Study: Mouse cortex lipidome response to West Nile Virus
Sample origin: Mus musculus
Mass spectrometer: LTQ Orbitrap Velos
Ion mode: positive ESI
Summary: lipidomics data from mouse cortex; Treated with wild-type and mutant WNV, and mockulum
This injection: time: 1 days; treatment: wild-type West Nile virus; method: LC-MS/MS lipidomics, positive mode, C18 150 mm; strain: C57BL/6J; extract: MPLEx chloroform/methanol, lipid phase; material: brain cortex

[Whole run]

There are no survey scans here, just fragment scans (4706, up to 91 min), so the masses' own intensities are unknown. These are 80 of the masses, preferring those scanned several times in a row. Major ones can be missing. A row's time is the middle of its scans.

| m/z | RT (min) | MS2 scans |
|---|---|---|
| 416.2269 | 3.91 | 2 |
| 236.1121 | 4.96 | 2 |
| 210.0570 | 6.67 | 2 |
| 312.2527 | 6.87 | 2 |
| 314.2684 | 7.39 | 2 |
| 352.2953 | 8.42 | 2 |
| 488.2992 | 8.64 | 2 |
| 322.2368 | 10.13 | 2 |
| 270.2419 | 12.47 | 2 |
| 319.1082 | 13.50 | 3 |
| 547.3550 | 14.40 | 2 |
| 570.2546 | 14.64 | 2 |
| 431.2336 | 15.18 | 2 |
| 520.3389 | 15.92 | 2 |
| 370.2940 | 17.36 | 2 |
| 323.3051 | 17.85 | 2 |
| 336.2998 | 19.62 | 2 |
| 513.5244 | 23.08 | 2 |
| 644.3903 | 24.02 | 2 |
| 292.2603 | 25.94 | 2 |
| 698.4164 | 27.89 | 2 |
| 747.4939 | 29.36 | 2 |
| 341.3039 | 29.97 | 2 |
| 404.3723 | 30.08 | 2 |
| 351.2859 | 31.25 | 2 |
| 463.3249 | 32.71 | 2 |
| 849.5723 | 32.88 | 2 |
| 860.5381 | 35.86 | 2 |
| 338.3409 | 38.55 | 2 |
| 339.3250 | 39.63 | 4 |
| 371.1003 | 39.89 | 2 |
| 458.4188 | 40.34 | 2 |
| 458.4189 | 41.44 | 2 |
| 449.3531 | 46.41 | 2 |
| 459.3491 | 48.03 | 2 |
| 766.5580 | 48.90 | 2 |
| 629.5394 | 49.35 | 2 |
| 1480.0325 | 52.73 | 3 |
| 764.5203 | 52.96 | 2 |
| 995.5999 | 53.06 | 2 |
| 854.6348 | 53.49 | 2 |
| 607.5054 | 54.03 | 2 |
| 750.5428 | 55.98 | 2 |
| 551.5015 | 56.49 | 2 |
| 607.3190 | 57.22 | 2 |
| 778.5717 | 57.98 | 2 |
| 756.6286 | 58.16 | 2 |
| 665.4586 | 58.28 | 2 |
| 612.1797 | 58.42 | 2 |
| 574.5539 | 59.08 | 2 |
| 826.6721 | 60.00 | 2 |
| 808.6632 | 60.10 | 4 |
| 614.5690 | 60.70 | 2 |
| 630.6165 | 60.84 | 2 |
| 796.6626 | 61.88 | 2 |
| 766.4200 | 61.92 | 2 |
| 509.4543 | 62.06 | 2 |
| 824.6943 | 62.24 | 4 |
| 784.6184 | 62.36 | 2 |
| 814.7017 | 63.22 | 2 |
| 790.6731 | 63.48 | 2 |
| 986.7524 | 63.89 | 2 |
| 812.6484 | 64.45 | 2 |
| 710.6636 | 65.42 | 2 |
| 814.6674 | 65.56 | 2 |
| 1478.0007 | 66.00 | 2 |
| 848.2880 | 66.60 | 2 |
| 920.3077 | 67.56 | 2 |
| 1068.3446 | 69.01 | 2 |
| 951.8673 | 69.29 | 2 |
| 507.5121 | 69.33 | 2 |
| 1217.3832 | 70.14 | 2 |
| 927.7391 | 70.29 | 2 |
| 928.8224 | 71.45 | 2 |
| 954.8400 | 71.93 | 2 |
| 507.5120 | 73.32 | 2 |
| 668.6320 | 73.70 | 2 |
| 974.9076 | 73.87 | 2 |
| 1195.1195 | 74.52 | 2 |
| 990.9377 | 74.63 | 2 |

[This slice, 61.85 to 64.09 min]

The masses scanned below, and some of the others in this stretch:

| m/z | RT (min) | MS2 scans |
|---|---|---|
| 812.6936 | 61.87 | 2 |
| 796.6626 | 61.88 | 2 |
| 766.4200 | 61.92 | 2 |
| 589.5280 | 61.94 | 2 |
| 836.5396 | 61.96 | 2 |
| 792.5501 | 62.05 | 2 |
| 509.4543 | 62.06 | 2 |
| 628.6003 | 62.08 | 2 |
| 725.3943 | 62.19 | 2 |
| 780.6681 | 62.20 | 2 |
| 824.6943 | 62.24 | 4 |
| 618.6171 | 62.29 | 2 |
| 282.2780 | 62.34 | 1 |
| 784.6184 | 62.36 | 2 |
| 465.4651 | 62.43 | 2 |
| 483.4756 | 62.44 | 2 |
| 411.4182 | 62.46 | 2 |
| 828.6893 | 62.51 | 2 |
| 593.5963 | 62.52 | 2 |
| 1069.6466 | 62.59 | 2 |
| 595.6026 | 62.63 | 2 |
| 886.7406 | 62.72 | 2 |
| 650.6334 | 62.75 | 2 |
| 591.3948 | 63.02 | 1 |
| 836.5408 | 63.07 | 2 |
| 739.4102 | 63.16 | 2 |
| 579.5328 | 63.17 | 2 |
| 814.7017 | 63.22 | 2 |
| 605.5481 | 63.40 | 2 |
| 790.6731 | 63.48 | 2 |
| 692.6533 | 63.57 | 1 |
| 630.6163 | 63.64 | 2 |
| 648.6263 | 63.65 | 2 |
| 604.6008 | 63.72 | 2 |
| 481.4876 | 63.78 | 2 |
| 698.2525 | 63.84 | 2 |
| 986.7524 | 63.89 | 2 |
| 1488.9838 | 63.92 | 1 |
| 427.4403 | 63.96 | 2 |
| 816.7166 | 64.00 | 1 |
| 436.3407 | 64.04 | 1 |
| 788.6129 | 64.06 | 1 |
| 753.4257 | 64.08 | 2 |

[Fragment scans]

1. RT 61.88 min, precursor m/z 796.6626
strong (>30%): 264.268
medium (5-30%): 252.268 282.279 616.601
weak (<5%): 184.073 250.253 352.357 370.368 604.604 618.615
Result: Fragments are those of a hexosylceramide. Mass fits HexCer 18:1;O2/23:1, C47H89NO8, as [M+H]+.
Peaks: 252.268 C17H34N+ | 264.268 C18H34N+ | 282.279 C18H36NO+ | 616.601 C41H78NO2+

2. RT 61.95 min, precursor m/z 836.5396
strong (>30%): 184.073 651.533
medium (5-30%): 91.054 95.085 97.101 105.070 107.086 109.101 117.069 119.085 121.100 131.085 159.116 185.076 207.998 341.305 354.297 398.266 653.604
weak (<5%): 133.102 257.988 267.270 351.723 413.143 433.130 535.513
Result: Fragments are those of a phosphatidylserine. Mass fits PS 40:6, C46H78NO10P, as [M+H]+.
Peaks: 91.054 C7H7+ | 95.085 C7H11+ | 97.101 C7H13+ | 105.070 C8H9+ | 107.086 C8H11+ | 109.101 C8H13+ | 117.069 C9H9+ | 119.085 C9H11+ | 121.100 C9H13+ | 131.085 C10H11+ | 133.102 C10H13+ | 159.116 C12H15+ | 341.305 C21H41O3+ | 398.266 C18H41NO6P+

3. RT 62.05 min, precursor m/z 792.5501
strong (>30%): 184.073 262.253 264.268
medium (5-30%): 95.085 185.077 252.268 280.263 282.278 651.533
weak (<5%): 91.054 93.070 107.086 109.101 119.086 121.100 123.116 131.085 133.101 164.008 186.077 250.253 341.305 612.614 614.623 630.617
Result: Ion formula C45H79NO8P+; adduct and structure open. Confidence 1.00. Class: Glycerophospholipids.
Peaks: 91.054 C7H7+ | 95.085 C7H11+ | 184.073 C5H15NO4P+ | 252.268 C17H34N+ | 262.253 C18H32N+ | 264.268 C18H34N+ | 280.263 C18H34NO+ | 282.278 C18H36NO+

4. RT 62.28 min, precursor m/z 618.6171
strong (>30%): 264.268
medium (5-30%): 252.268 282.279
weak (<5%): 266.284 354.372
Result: Fragments are those of a ceramide. Mass fits Cer 18:1;O2/23:0, C41H81NO3, as [M+H-H2O]+.
Peaks: 252.268 C17H34N+ | 264.268 C18H34N+ | 282.279 C18H36NO+

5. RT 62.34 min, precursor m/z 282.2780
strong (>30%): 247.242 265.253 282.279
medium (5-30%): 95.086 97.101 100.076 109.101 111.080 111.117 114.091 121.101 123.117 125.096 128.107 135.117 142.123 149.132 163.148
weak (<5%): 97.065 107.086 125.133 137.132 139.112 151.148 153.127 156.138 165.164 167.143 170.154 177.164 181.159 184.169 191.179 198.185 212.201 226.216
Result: Ion formula C18H36NO+; adduct and structure open. Confidence 1.00. Class: Fatty Acyls.
Peaks: 95.086 C7H11+ | 97.065 C6H9O+ | 97.101 C7H13+ | 100.076 C5H10NO+ | 107.086 C8H11+ | 109.101 C8H13+ | 111.080 C7H11O+ | 111.117 C8H15+ | 114.091 C6H12NO+ | 121.101 C9H13+ | 123.117 C9H15+ | 125.096 C8H13O+ | 125.133 C9H17+ | 128.107 C7H14NO+ | 135.117 C10H15+ | 137.132 C10H17+ | 139.112 C9H15O+ | 142.123 C8H16NO+ | 149.132 C11H17+ | 151.148 C11H19+ | 153.127 C10H17O+ | 156.138 C9H18NO+ | 165.164 C12H21+ | 167.143 C11H19O+ | 170.154 C10H20NO+ | 181.159 C12H21O+ | 184.169 C11H22NO+ (C7H14 lost) | 198.185 C12H24NO+ (C6H12 lost) | 212.201 C13H26NO+ (C5H10 lost) | 226.216 C14H28NO+ (C4H8 lost) | 247.242 C18H31+ (H2O + NH3 lost) | 265.253 C18H33O+ (NH3 lost) | 282.279 C18H36NO+ (precursor)

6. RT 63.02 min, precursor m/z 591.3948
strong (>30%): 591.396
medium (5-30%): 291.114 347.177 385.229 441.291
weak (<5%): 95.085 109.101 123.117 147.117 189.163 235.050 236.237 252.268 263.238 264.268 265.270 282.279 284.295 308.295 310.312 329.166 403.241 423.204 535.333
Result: Ion C38H56O3P+, likely [M+H]+ of C38H55O3P; structure open. Confidence 0.93. Class: Benzene and substituted derivatives.
Peaks: 95.085 C7H11+ | 109.101 C8H13+ | 123.117 C9H15+ | 147.117 C11H15+ | 189.163 C14H21+ | 291.114 C16H20O3P+ | 347.177 C20H28O3P+ | 403.241 C24H36O3P+ | 535.333 C34H48O3P+ (C4H8 lost) | 591.396 C38H56O3P+ (precursor)
Ranked candidates for C38H55O3P [M+H]+: (4-tert-butylphenyl) bis(2,4-ditert-butylphenyl) phosphite, CC(C)(C)c1ccc(OP(Oc2ccc(C(C)(C)C)cc2C(C)(C)C)Oc2ccc(C(C)(C)C)cc2C(C)(C)C)cc1, p=0.21 | something else, p=0.79

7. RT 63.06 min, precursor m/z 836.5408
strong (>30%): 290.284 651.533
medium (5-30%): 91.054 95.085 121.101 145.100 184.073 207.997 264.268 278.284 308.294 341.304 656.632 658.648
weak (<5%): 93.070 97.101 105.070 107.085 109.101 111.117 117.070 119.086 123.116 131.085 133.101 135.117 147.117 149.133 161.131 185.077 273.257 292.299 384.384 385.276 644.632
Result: PS 40:6, C46H78NO10P, [M+H]+; phosphatidylserine by its class-specific fragments. Only the total of carbons and double bonds is known.
Peaks: 91.054 C7H7+ | 95.085 C7H11+ | 105.070 C8H9+ | 107.085 C8H11+ | 109.101 C8H13+ | 119.086 C9H11+ | 121.101 C9H13+ | 133.101 C10H13+ | 264.268 C18H34N+ | 273.257 C20H33+ | 278.284 C19H36N+ | 290.284 C20H36N+ | 308.294 C20H38NO+ | 341.304 C21H41O3+

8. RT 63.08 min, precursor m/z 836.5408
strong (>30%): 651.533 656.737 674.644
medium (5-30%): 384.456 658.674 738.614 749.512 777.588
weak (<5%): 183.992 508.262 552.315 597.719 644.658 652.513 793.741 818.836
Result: phosphatidylserine; PS 40:6; C46H78NO10P; [M+H]+.
Peaks: 749.512 C43H74O8P+ (C3H5NO2 lost)

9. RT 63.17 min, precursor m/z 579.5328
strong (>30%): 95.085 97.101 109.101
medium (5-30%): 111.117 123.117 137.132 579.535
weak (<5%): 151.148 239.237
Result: Ion formula C37H71O4+; adduct and structure open. Confidence 1.00. Class: Glycerolipids.
Peaks: 95.085 C7H11+ | 97.101 C7H13+ | 109.101 C8H13+ | 111.117 C8H15+ | 123.117 C9H15+ | 137.132 C10H17+ | 579.535 C37H71O4+ (precursor)

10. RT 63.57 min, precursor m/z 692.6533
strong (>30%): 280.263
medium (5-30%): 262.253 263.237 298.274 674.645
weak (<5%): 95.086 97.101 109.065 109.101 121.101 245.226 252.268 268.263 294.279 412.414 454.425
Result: Likely the lipid Cer 44:2;O3 (C44H85NO4, [M+H]+). Confidence 0.89.
Peaks: 262.253 C18H32N+ | 263.237 C18H31O+ | 268.263 C17H34NO+ | 280.263 C18H34NO+ | 298.274 C18H36NO2+ | 674.645 C44H84NO3+ (H2O lost)

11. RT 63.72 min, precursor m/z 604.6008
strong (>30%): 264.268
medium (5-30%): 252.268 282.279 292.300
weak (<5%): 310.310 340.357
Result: Fragments are those of a ceramide. Mass fits Cer 18:1;O2/22:0, C40H79NO3, as [M+H-H2O]+.
Peaks: 252.268 C17H34N+ | 264.268 C18H34N+ | 282.279 C18H36NO+ | 292.300 C20H38N+

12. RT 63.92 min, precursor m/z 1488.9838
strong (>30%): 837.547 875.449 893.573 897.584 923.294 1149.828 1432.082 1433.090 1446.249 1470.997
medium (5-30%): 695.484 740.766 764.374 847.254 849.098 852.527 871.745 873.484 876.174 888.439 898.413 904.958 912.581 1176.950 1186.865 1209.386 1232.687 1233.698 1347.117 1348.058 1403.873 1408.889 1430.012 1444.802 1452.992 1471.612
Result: Ion formula probably C83H144NO17P2+. Much of the strong signal is not assigned to this ion.

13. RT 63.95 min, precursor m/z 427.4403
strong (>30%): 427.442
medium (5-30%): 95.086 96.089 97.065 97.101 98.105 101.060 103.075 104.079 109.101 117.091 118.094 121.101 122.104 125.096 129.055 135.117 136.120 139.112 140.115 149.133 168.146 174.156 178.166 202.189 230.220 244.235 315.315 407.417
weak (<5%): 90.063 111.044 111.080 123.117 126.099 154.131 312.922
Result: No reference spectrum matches. No formula scored well. Low-mass fragments fit 149.133 C11H17+, 139.112 C9H15O+, 135.117 C10H15+, 129.055 C6H9O3+, 125.096 C8H13O+, 123.117 C9H15+, 121.101 C9H13+, 117.091 C6H13O2+, 111.080 C7H11O+, 111.044 C6H7O2+, 109.101 C8H13+, 103.075 C5H11O2+, 101.060 C5H9O2+, 97.101 C7H13+, 97.065 C6H9O+, 95.086 C7H11+.

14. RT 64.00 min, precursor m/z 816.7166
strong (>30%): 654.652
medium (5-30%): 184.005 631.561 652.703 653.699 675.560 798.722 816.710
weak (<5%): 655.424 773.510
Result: A weak lead: HexCer 42:0;O2, C48H95NO8, [M+H]+. What was isolated is the M+2 isotope of that ion. Confidence 0.51.

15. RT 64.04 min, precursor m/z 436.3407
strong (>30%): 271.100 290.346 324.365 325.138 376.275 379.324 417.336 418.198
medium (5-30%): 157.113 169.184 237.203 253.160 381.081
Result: Ion formula probably C26H46NO4+. A better scan would help confirm this.

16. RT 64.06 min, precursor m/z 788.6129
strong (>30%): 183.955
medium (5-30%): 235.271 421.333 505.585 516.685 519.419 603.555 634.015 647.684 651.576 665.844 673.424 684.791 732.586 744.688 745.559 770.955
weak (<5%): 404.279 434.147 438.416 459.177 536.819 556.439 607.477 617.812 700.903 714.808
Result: A weak lead: PC 36:1, C44H86NO8P, [M+H]+. Confidence 0.58.
Peaks: 421.333 C26H45O4+ | 519.419 C29H60O5P+

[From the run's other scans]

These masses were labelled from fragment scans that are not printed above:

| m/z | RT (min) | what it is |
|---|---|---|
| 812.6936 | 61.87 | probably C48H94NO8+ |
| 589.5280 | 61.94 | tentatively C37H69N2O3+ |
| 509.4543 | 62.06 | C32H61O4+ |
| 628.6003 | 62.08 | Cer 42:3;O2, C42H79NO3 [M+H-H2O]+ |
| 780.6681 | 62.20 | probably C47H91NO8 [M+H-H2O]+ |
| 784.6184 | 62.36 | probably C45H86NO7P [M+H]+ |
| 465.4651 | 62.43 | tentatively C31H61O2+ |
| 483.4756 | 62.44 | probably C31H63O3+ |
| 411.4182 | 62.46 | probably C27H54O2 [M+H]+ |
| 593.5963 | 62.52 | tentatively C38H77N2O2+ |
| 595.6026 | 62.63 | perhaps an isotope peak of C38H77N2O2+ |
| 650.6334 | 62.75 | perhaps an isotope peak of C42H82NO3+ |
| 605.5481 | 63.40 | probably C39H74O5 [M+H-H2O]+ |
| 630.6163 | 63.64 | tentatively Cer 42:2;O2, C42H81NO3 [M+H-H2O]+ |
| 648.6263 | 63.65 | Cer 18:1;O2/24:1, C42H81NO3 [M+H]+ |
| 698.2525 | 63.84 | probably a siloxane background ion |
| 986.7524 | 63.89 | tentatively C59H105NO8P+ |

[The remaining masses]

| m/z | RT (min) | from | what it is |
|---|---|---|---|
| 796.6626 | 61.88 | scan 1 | HexCer 18:1;O2/23:1, C47H89NO8 [M+H]+ |
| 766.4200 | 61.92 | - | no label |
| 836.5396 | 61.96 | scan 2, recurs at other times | PS 40:6, C46H78NO10P [M+H]+ (perhaps background, or a peak's tail) |
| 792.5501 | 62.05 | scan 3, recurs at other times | C45H79NO8P+ (perhaps background, or a peak's tail) |
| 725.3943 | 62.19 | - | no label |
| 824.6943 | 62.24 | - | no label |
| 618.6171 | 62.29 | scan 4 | Cer 18:1;O2/23:0, C41H81NO3 [M+H-H2O]+ |
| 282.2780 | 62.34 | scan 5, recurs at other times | C18H36NO+ (perhaps background, or a peak's tail) |
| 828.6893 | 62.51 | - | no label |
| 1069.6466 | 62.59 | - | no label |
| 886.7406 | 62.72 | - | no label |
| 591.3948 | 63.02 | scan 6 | probably C38H55O3P [M+H]+ |
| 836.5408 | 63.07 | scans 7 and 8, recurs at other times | PS 40:6, C46H78NO10P [M+H]+ (perhaps background, or a peak's tail) |
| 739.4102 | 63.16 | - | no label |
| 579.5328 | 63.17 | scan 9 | C37H71O4+ |
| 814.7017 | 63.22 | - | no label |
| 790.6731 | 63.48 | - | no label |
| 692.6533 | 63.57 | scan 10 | likely Cer 44:2;O3, C44H85NO4 [M+H]+ |
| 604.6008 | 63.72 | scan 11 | Cer 18:1;O2/22:0, C40H79NO3 [M+H-H2O]+ |
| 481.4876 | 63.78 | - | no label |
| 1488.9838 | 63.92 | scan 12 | tentatively C83H144NO17P2+ (the spectrum may be mixed) |
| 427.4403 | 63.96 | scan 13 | no label |
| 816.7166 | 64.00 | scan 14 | perhaps an isotope peak of C48H96NO8+ |
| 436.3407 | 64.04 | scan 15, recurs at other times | tentatively C26H46NO4+ (perhaps background, or a peak's tail) |
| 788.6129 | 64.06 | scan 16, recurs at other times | tentatively PC 36:1, C44H86NO8P [M+H]+ (perhaps background, or a peak's tail) |
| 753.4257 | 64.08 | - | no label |